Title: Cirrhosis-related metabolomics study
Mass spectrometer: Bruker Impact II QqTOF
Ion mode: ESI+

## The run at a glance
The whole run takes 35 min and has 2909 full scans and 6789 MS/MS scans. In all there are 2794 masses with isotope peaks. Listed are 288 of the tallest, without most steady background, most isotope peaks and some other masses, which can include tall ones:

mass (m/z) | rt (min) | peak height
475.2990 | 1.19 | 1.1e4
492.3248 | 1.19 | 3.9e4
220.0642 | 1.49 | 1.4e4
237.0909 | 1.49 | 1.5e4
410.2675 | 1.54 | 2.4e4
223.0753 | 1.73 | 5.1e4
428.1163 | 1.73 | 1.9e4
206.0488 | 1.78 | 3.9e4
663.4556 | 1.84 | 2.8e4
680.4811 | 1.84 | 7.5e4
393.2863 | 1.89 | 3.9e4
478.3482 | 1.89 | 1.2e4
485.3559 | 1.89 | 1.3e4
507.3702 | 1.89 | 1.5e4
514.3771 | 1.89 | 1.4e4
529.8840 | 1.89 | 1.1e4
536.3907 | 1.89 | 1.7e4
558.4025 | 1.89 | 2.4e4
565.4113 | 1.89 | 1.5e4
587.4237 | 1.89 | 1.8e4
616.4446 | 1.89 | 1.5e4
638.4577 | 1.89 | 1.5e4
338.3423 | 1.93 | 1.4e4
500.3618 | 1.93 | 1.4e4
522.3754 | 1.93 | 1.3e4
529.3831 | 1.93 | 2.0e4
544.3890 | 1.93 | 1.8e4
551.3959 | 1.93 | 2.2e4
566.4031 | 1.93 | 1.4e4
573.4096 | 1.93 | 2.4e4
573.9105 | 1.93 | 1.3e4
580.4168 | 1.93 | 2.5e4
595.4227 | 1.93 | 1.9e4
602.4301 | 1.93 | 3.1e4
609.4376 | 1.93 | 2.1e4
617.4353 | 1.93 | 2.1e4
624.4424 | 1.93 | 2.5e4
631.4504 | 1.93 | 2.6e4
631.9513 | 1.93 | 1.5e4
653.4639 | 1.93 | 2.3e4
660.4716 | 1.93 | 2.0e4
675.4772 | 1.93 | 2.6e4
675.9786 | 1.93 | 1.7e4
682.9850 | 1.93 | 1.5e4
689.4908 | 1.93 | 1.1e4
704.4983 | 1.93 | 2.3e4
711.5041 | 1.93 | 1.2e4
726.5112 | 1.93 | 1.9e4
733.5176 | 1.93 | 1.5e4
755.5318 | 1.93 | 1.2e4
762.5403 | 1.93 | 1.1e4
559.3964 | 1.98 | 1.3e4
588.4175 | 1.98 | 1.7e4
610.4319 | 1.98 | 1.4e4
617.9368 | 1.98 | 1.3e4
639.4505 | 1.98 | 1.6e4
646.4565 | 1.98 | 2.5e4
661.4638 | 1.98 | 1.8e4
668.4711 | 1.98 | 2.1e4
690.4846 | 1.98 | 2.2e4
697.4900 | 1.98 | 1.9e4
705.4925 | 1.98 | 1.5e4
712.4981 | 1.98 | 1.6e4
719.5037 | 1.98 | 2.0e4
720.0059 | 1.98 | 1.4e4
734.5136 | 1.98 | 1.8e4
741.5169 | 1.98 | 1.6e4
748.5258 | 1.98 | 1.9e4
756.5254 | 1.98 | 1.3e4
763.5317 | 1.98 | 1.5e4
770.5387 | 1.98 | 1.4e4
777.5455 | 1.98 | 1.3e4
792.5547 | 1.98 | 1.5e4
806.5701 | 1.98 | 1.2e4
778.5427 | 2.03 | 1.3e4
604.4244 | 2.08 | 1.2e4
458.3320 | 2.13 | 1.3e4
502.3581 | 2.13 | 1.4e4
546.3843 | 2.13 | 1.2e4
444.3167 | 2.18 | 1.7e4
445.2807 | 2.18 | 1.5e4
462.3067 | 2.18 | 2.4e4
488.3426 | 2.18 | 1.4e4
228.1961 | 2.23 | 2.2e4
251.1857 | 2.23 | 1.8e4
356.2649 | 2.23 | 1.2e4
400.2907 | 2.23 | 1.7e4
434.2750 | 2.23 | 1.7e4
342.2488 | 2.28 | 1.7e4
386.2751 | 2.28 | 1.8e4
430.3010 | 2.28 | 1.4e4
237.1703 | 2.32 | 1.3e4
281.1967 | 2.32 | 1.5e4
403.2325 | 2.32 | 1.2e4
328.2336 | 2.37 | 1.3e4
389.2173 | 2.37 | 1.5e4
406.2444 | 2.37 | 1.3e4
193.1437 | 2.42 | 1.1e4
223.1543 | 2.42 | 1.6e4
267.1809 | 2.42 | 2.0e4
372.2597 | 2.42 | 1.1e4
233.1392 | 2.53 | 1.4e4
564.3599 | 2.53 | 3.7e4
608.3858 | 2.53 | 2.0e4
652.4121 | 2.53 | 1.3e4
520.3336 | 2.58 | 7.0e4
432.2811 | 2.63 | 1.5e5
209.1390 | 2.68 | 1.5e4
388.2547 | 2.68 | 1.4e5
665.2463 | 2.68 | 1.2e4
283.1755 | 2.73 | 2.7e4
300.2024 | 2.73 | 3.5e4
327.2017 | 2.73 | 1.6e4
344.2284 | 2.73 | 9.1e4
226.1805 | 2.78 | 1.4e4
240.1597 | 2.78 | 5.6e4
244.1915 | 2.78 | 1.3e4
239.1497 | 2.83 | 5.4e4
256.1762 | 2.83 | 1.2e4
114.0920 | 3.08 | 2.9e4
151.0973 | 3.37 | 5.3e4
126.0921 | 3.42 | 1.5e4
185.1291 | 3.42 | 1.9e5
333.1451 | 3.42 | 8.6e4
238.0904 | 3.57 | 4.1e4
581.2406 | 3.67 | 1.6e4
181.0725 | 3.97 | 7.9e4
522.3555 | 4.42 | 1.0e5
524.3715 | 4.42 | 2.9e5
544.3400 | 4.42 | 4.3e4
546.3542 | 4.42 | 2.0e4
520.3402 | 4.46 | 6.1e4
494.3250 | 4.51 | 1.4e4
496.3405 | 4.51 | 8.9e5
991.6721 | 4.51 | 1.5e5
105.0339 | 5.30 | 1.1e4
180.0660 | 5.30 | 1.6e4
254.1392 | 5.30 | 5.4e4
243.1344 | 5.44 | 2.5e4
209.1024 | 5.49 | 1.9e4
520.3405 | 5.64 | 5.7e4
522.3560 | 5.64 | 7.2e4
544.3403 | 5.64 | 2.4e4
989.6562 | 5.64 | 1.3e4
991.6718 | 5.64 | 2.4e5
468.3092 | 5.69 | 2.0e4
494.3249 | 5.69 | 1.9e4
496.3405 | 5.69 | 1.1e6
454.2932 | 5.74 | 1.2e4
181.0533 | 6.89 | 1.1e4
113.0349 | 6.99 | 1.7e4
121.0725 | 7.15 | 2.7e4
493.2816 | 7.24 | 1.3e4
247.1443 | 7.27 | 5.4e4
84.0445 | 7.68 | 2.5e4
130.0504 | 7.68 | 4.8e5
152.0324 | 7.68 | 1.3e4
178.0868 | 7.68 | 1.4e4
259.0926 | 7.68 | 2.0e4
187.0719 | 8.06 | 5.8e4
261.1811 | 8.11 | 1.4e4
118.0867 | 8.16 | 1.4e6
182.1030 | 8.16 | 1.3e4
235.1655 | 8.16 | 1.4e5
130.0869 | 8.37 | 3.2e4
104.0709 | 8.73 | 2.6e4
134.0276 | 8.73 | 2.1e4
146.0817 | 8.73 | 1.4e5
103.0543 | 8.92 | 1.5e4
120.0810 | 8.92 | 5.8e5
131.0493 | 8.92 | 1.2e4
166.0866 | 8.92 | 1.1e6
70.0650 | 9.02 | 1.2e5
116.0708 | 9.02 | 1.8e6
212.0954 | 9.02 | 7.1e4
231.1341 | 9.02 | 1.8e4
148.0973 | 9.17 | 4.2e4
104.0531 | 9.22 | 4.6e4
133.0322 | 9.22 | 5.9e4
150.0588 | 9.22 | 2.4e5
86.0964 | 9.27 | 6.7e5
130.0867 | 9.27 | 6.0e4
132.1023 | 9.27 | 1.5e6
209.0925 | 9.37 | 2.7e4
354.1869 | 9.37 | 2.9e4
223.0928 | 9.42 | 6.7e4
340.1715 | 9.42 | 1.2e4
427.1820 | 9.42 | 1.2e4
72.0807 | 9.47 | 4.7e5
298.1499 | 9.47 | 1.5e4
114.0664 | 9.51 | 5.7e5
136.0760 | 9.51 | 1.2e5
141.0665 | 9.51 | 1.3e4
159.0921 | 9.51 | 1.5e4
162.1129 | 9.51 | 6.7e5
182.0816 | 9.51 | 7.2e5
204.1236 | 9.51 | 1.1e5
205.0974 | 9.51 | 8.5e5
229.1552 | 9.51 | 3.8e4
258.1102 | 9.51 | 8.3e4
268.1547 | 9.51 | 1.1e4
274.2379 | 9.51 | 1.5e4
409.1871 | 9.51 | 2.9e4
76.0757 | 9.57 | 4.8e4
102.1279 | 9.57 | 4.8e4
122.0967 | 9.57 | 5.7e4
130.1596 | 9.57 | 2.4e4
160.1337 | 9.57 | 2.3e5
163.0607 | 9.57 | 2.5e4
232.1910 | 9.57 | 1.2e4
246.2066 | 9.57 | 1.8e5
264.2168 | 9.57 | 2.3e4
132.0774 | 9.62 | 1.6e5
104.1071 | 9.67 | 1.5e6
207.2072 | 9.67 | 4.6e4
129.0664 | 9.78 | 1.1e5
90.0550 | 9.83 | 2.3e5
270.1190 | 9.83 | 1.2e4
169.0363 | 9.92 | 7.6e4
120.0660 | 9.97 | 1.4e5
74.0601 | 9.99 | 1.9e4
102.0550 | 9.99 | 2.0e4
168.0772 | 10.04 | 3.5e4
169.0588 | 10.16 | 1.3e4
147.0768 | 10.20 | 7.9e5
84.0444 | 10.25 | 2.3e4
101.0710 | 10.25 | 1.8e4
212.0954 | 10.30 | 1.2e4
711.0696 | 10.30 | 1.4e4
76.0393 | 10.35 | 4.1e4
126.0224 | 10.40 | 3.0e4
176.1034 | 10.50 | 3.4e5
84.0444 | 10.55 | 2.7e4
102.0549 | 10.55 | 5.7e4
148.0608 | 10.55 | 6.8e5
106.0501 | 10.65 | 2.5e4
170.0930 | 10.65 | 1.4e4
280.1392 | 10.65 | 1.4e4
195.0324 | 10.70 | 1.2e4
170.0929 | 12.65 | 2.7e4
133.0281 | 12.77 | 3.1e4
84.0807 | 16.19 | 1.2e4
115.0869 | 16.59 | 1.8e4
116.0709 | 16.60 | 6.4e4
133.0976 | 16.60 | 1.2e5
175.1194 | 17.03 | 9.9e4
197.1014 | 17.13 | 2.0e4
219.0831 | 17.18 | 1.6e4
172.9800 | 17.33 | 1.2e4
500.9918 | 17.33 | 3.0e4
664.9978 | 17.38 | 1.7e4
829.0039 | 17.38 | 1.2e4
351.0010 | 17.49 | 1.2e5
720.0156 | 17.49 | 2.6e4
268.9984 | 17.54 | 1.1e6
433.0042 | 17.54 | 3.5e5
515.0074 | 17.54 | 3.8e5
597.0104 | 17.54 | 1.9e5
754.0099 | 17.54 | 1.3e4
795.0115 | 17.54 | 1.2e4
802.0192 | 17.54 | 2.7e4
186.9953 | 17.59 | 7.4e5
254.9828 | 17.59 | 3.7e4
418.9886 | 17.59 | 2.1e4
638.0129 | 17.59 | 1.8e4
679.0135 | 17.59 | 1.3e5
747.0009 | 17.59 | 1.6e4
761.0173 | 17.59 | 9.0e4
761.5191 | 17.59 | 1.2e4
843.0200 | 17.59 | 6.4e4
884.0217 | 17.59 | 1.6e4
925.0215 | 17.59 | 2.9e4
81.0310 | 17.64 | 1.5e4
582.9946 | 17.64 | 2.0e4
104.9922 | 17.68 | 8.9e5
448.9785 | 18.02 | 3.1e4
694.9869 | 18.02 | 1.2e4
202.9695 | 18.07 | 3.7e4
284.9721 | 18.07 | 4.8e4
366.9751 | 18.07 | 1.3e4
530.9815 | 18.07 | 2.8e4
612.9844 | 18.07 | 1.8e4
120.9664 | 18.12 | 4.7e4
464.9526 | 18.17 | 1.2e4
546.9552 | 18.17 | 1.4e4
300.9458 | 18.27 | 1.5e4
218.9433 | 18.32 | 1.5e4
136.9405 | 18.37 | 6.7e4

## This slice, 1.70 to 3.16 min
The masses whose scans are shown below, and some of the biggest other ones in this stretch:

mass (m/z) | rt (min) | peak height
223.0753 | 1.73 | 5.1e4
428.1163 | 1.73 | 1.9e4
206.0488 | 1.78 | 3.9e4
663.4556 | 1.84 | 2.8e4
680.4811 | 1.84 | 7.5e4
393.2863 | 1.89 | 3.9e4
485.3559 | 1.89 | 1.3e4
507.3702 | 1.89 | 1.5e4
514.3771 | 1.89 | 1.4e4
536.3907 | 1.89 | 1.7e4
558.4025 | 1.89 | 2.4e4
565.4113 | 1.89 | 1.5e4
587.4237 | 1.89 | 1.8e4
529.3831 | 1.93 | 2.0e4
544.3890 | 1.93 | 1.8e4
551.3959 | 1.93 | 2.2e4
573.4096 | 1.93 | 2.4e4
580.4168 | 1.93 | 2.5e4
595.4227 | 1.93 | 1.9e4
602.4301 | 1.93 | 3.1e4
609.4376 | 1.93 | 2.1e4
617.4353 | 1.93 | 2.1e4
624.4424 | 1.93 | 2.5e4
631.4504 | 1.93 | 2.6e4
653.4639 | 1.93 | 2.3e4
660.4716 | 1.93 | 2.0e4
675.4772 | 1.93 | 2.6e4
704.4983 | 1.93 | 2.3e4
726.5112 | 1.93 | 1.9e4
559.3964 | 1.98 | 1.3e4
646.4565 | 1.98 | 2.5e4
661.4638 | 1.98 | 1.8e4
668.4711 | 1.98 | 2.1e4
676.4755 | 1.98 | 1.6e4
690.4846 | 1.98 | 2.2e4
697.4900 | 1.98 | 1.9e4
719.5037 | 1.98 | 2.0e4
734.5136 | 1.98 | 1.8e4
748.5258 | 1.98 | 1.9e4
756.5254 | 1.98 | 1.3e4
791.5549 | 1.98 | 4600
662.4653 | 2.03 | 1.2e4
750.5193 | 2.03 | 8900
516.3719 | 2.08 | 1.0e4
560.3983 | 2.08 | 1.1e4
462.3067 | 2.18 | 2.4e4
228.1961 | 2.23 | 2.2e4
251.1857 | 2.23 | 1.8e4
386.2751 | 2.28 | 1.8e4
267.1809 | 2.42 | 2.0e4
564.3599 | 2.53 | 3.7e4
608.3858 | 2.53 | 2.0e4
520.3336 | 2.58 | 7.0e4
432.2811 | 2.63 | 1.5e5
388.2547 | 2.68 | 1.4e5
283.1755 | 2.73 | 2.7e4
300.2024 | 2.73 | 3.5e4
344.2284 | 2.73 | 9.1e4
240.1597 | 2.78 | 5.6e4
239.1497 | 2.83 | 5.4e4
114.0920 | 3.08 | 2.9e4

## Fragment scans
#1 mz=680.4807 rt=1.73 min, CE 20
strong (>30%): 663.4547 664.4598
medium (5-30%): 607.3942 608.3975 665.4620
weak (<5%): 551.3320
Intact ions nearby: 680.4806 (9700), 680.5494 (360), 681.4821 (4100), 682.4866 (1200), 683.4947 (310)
Tentatively Tris(2,4-di-tert-butylphenyl)phosphate, CC(C)(C)c1ccc(OP(=O)(Oc2ccc(C(C)(C)C)cc2C(C)(C)C)Oc2ccc(C(C)(C)C)cc2C(C)(C)C)c(C(C)(C)C)c1 or a related isomer (C42H63O4P, [M+NH4]+). This ion alone may not settle the call. Estimated probability 0.66.
Annotated peaks:
- 663.4547 C42H64O4P+
- 607.3942 C38H56O4P+

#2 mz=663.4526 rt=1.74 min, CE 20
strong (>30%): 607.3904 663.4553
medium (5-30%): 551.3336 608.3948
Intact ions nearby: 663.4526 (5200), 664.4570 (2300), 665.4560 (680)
Comes out with scan 1, and together they fit one molecule, C42H63O4P, as [M+NH4]+ there and [M+H]+ here. [M+H]+ of C42H63O4P; probably Tris(2,4-di-tert-butylphenyl)phosphate, CC(C)(C)c1ccc(OP(=O)(Oc2ccc(C(C)(C)C)cc2C(C)(C)C)Oc2ccc(C(C)(C)C)cc2C(C)(C)C)c(C(C)(C)C)c1 or a near isomer. Estimated probability 0.73. Class: Organic phosphoric acids and derivatives. This scan alone may not settle the call.
Annotated peaks:
- 663.4553 C42H64O4P+ precursor
- 607.3904 C38H56O4P+
- 551.3336 C34H48O4P+
Ranked candidates for C42H63O4P [M+H]+:
- Tris(2,4-di-tert-butylphenyl)phosphate, CC(C)(C)c1ccc(OP(=O)(Oc2ccc(C(C)(C)C)cc2C(C)(C)C)Oc2ccc(C(C)(C)C)cc2C(C)(C)C)c(C(C)(C)C)c1 0.42
- tris[3,5-di(butan-2-yl)phenyl] phosphate, CCC(C)c1cc(OP(=O)(Oc2cc(C(C)CC)cc(C(C)CC)c2)Oc2cc(C(C)CC)cc(C(C)CC)c2)cc(C(C)CC)c1 0.07
- tris(2,6-ditert-butylphenyl) phosphate, CC(C)(C)c1cccc(C(C)(C)C)c1OP(=O)(Oc1c(C(C)(C)C)cccc1C(C)(C)C)Oc1c(C(C)(C)C)cccc1C(C)(C)C 0.05
- CC(C)(C)c1cc(OP(=O)(Oc2ccc(C(C)(C)C)cc2C(C)(C)C)Oc2ccc(C(C)(C)C)cc2C(C)(C)C)cc(C(C)(C)C)c1 0.03
- tris(2,5-ditert-butylphenyl) phosphate, CC(C)(C)c1ccc(C(C)(C)C)c(OP(=O)(Oc2cc(C(C)(C)C)ccc2C(C)(C)C)Oc2cc(C(C)(C)C)ccc2C(C)(C)C)c1 0.03
- other 0.40

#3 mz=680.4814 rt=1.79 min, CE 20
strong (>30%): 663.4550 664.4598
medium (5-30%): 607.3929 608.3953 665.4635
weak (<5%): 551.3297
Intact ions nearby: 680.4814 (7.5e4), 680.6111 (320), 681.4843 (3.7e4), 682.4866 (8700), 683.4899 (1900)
Appears at about the same time as scan 2, and the two masses fit one molecule, C42H63O4P, as [M+H]+ there and [M+NH4]+ here. [M+NH4]+ of C42H63O4P, probably Tris(2,4-di-tert-butylphenyl)phosphate, CC(C)(C)c1ccc(OP(=O)(Oc2ccc(C(C)(C)C)cc2C(C)(C)C)Oc2ccc(C(C)(C)C)cc2C(C)(C)C)c(C(C)(C)C)c1. Estimated probability 0.78. Class: Organic phosphoric acids and derivatives. This ion alone may not settle the call.
Annotated peaks:
- 663.4550 C42H64O4P+
- 607.3929 C38H56O4P+

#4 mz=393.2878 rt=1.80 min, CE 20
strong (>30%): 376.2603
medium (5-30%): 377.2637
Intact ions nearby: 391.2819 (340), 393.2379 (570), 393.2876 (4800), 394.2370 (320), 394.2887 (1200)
Tentatively CC(C)(C)C(=O)Nc1cc(NC(=O)C(C)(C)C)cc(NC(=O)C(C)(C)C)c1 (C21H33N3O3, [M+NH4]+). Estimated probability 0.64. Class: Benzene and substituted derivatives.
Annotated peaks:
- 376.2603 C21H34N3O3+
Ranked candidates for C21H33N3O3 [M+NH4]+:
- CC(C)(C)C(=O)Nc1cc(NC(=O)C(C)(C)C)cc(NC(=O)C(C)(C)C)c1 0.64
- N-[3,5-bis(2-methylbutanoylamino)phenyl]-2-methylbutanamide, CCC(C)C(=O)Nc1cc(NC(=O)C(C)CC)cc(NC(=O)C(C)CC)c1 0.05
- other 0.31

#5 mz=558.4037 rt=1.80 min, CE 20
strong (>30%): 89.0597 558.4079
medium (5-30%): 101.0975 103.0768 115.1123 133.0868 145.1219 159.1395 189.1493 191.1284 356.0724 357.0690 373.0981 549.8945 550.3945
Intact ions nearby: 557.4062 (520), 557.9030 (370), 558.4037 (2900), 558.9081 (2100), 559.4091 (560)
Reads as multiply charged ion. This ion alone may not settle the call. Estimated probability 0.90.

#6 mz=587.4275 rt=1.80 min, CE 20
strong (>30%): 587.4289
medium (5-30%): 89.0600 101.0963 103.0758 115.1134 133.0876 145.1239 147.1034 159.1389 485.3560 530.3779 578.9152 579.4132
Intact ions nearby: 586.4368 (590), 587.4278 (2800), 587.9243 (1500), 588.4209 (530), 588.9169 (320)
Reads as multiply charged ion. This ion alone may not settle the call. Estimated probability 0.90.

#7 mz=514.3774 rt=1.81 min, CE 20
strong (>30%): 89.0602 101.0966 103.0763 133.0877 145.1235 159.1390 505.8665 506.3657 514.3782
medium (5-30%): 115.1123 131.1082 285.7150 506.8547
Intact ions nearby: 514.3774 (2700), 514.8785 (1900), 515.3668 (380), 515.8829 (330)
Reads as multiply charged ion. This ion alone may not settle the call. Estimated probability 0.90.

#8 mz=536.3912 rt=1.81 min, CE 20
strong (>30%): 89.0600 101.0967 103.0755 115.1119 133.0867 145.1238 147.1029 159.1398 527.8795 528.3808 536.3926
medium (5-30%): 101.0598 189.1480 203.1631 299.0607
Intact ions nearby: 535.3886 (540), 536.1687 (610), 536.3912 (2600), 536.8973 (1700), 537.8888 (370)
Reads as multiply charged ion. This ion alone may not settle the call. Estimated probability 0.90.

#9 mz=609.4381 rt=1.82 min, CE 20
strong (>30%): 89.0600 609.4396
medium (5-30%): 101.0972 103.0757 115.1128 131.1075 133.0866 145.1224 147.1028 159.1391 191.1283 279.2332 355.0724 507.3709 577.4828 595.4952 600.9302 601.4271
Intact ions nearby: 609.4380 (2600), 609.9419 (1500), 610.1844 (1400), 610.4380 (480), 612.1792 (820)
Reads as multiply charged ion. This ion alone may not settle the call. Estimated probability 0.90.

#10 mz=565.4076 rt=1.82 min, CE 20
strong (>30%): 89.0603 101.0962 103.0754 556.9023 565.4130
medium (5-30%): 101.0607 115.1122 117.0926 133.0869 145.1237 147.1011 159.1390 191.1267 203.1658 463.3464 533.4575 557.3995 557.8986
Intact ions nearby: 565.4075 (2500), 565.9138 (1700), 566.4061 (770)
Reads as multiply charged ion. This ion alone may not settle the call. Estimated probability 0.90.

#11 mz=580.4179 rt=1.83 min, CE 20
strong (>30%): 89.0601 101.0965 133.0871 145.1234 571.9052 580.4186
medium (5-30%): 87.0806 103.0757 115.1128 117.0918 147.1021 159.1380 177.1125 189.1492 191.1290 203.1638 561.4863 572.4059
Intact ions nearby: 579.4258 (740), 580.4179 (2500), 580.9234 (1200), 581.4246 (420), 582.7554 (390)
Reads as multiply charged ion. This ion alone may not settle the call. Estimated probability 0.90.

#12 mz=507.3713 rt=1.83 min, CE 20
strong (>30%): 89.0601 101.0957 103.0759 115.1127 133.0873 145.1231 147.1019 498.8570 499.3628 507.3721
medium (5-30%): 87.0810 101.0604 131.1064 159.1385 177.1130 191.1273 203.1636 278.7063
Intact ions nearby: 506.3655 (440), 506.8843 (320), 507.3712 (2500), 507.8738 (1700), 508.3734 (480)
Reads as multiply charged ion. This ion alone may not settle the call. Estimated probability 0.90.

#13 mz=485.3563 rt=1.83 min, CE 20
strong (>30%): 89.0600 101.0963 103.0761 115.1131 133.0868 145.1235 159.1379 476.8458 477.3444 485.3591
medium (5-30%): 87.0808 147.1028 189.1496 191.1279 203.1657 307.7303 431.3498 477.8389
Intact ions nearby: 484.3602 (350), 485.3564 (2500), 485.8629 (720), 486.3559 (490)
Reads as multiply charged ion. This ion alone may not settle the call. Estimated probability 0.90.

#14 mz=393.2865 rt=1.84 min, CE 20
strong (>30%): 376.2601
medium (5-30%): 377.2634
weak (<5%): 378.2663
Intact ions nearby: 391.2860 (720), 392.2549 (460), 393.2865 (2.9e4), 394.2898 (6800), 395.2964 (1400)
Tentatively CC(C)(C)C(=O)Nc1cc(NC(=O)C(C)(C)C)cc(NC(=O)C(C)(C)C)c1 (C21H33N3O3, [M+NH4]+). Estimated probability 0.65. Class: Benzene and substituted derivatives.
Annotated peaks:
- 376.2601 C21H34N3O3+
Ranked candidates for C21H33N3O3 [M+NH4]+:
- CC(C)(C)C(=O)Nc1cc(NC(=O)C(C)(C)C)cc(NC(=O)C(C)(C)C)c1 0.65
- N-[3,5-bis(2-methylbutanoylamino)phenyl]-2-methylbutanamide, CCC(C)C(=O)Nc1cc(NC(=O)C(C)CC)cc(NC(=O)C(C)CC)c1 0.05
- other 0.30

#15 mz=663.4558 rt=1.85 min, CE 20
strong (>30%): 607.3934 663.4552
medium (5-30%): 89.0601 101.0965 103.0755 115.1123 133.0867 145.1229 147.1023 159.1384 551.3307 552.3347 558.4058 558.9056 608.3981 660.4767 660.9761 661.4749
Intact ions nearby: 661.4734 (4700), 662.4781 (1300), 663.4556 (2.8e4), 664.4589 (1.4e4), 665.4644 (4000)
Appears at about the same time as scan 1, and together they fit one molecule, C42H63O4P, as [M+NH4]+ there and [M+H]+ here. Tentatively Tris(2,4-di-tert-butylphenyl)phosphate, CC(C)(C)c1ccc(OP(=O)(Oc2ccc(C(C)(C)C)cc2C(C)(C)C)Oc2ccc(C(C)(C)C)cc2C(C)(C)C)c(C(C)(C)C)c1 or a related isomer (C42H63O4P, [M+H]+).

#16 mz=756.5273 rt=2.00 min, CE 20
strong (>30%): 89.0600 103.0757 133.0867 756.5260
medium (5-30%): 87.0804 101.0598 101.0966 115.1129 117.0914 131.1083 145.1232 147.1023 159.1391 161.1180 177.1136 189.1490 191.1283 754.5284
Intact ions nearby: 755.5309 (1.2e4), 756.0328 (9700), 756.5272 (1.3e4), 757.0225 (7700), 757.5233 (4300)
Reads as multiply charged ion. This ion alone may not settle the call. Estimated probability 0.90. The spectrum may be mixed.

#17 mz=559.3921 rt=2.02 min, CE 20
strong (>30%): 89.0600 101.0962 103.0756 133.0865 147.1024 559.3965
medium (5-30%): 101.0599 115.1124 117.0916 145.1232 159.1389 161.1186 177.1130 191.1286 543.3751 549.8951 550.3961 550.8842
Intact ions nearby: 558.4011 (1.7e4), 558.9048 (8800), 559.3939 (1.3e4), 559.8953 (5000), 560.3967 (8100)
Reads as multiply charged ion. This ion alone may not settle the call. Estimated probability 0.90. The spectrum may be mixed.

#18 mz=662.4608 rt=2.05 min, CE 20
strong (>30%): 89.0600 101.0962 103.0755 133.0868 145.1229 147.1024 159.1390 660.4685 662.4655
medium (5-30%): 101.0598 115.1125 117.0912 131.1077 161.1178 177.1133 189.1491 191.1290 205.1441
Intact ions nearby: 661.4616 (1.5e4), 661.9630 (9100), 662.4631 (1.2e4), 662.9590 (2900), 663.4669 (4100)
Fragments with one fitting formula: 89.0600 C4H9O2+. No formula scored well. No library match. The spectrum may be mixed.

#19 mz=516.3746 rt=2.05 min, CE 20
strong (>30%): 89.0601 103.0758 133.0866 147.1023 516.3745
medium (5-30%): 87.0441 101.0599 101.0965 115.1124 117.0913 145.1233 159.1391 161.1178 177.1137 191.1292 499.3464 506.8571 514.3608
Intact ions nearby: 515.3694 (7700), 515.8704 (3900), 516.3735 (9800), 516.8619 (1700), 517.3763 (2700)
Tentative composition C24H54NO10+. The call may need more than this one scan. Estimated probability 0.76.
Annotated peaks:
- 516.3745 C24H54NO10+ precursor
- 499.3464 C24H51O10+
- 191.1292 C9H19O4+
- 177.1137 C8H17O4+
- 161.1178 C8H17O3+
- 159.1391 C9H19O2+
- 147.1023 C7H15O3+
- 145.1233 C8H17O2+
- 133.0866 C6H13O3+
- 117.0913 C6H13O2+
- 115.1124 C7H15O+
- 103.0758 C5H11O2+
- 101.0965 C6H13O+
- 101.0599 C5H9O2+
- 89.0601 C4H9O2+
- 87.0441 C4H7O2+

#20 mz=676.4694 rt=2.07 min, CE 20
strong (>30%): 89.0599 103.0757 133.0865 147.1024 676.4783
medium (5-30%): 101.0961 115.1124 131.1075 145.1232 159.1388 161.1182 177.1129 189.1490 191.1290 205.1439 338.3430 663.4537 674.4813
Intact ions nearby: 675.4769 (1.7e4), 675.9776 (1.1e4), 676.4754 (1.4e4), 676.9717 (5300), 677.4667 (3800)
Fragments with one fitting formula: 89.0599 C4H9O2+. No formula scored well. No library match. The spectrum may be mixed.

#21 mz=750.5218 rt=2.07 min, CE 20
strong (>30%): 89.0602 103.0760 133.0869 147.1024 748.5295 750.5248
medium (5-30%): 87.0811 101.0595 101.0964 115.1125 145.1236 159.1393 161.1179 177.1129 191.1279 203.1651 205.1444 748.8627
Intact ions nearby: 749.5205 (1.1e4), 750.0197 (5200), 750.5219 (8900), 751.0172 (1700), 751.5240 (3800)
Fragments with one fitting formula: 89.0602 C4H9O2+. No formula scored well. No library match.

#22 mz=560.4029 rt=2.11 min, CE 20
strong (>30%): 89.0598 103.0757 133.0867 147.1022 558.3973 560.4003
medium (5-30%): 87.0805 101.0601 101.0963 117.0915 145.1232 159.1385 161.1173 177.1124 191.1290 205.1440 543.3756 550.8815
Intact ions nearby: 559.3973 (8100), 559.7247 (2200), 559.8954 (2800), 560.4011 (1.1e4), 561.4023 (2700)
Likely formula C26H54O11 ([M+NH4]+, ion C26H58NO11+). Estimated probability 0.92. Class: Organooxygen compounds. This scan alone may not settle the call.
Annotated peaks:
- 560.4003 C26H58NO11+ precursor
- 543.3756 C26H55O11+
- 205.1440 C10H21O4+
- 191.1290 C9H19O4+
- 177.1124 C8H17O4+
- 161.1173 C8H17O3+
- 159.1385 C9H19O2+
- 147.1022 C7H15O3+
- 145.1232 C8H17O2+
- 133.0867 C6H13O3+
- 117.0915 C6H13O2+
- 103.0757 C5H11O2+
- 101.0963 C6H13O+
- 101.0601 C5H9O2+
- 89.0598 C4H9O2+
- 87.0805 C5H11O+

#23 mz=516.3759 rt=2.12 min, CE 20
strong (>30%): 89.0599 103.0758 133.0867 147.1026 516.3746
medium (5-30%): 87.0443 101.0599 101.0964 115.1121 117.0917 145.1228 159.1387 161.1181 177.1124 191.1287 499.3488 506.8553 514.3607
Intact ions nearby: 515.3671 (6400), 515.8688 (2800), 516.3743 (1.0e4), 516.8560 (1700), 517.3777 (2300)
Tentative composition C24H54NO10+. The call may need more than this one scan. Estimated probability 0.76.
Annotated peaks:
- 516.3746 C24H54NO10+ precursor
- 499.3488 C24H51O10+
- 191.1287 C9H19O4+
- 177.1124 C8H17O4+
- 161.1181 C8H17O3+
- 159.1387 C9H19O2+
- 147.1026 C7H15O3+
- 145.1228 C8H17O2+
- 133.0867 C6H13O3+
- 117.0917 C6H13O2+
- 115.1121 C7H15O+
- 103.0758 C5H11O2+
- 101.0964 C6H13O+
- 101.0599 C5H9O2+
- 89.0599 C4H9O2+
- 87.0443 C4H7O2+

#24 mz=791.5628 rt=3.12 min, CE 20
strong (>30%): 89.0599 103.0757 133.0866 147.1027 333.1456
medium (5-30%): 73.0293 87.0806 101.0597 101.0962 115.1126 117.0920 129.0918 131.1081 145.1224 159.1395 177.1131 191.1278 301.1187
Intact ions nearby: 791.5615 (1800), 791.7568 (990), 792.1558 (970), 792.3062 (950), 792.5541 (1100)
Fragments with one fitting formula: 89.0599 C4H9O2+, 73.0293 C3H5O2+. No formula scored well. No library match. The spectrum may be mixed.

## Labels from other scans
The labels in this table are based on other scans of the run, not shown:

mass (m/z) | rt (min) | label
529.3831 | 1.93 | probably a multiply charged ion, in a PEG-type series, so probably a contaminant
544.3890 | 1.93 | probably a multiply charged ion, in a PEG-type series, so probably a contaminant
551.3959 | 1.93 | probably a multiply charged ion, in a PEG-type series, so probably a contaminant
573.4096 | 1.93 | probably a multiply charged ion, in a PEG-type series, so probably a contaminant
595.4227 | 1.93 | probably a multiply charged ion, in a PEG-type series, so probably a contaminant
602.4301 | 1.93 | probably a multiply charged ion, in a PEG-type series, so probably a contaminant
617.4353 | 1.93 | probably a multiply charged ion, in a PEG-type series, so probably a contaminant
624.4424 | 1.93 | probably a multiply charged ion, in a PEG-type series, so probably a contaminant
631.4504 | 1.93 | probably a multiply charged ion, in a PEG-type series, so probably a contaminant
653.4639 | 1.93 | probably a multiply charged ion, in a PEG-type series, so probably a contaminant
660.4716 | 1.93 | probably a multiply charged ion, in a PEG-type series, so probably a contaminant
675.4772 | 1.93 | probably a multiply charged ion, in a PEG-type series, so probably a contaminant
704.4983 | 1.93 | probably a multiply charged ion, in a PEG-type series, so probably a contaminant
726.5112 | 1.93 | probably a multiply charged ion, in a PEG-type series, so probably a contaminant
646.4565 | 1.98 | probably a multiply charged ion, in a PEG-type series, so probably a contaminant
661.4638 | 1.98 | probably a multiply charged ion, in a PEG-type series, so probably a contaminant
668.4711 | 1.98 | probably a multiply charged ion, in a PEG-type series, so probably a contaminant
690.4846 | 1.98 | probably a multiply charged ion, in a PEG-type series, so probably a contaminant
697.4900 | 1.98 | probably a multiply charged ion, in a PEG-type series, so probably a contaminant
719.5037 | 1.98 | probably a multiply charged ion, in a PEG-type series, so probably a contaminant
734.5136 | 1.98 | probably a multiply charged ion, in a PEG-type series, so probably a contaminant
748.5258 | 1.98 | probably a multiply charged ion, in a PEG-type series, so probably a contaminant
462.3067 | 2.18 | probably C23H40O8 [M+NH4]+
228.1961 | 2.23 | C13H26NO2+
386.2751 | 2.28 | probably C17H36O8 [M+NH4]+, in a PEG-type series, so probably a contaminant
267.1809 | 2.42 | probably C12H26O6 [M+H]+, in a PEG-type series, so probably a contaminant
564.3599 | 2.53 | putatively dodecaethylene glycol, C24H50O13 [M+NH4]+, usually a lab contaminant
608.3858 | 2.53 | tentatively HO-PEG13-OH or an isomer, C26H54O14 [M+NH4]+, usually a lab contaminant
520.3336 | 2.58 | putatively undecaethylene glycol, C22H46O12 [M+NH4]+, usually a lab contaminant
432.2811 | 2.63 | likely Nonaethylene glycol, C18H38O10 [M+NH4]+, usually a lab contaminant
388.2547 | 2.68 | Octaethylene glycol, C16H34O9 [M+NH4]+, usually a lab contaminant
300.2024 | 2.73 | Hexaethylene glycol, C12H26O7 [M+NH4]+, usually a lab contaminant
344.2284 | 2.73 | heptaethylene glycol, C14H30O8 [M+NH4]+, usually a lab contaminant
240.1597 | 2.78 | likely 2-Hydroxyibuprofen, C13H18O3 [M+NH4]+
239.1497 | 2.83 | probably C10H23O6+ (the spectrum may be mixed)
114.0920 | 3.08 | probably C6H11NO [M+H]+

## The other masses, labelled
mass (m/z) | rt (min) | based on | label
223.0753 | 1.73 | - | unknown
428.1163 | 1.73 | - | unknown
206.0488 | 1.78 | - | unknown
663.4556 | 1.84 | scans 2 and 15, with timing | probably [M+H]+ of the molecule that gives 680.4811 (likely Tris(2,4-di-tert-butylphenyl)phosphate), usually a lab contaminant
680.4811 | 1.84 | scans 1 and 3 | likely Tris(2,4-di-tert-butylphenyl)phosphate, C42H63O4P [M+NH4]+, usually a lab contaminant
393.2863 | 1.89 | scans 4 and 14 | tentatively CC(C)(C)C(=O)Nc1cc(NC(=O)C(C)(C)C)cc(NC(=O)C(C)(C)C)c1, C21H33N3O3 [M+NH4]+, usually a lab contaminant
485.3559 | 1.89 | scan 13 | probably a multiply charged ion, in a PEG-type series, so probably a contaminant
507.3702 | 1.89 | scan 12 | probably a multiply charged ion, in a PEG-type series, so probably a contaminant
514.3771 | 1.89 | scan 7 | probably a multiply charged ion, in a PEG-type series, so probably a contaminant
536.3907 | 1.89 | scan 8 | probably a multiply charged ion, in a PEG-type series, so probably a contaminant
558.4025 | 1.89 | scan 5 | probably a multiply charged ion, in a PEG-type series, so probably a contaminant
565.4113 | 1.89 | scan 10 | probably a multiply charged ion, in a PEG-type series, so probably a contaminant
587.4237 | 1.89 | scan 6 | probably a multiply charged ion, in a PEG-type series, so probably a contaminant
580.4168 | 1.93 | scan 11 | probably a multiply charged ion, in a PEG-type series, so probably a contaminant
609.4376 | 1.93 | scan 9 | probably a multiply charged ion, in a PEG-type series, so probably a contaminant
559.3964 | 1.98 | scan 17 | probably a multiply charged ion, in a PEG-type series, so probably a contaminant
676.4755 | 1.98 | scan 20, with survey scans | probably an isotope peak of 675.4772
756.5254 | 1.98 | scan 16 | probably a multiply charged ion, in a PEG-type series, so probably a contaminant
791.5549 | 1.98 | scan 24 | unknown
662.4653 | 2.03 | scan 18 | unknown
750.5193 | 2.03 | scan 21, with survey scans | probably an isotope peak of 749.5226
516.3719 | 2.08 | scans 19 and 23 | tentatively C24H54NO10+
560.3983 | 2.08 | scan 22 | probably C26H54O11 [M+NH4]+
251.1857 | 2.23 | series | probably a PEG-type polymer or detergent, one of a series with steps of C2H4O
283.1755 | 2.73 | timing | probably [M+H]+ of the molecule that gives 300.2024 (Hexaethylene glycol), usually a lab contaminant

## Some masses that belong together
- At 1.84 min, 2 masses probably come from one molecule, likely Tris(2,4-di-tert-butylphenyl)phosphate (C42H63O4P), usually a lab contaminant: 680.4811 [M+NH4]+ and 663.4556 [M+H]+.
- At 2.73 min, 2 masses probably come from one molecule, Hexaethylene glycol (C12H26O7), usually a lab contaminant: 300.2024 [M+NH4]+ and 283.1755 [M+H]+.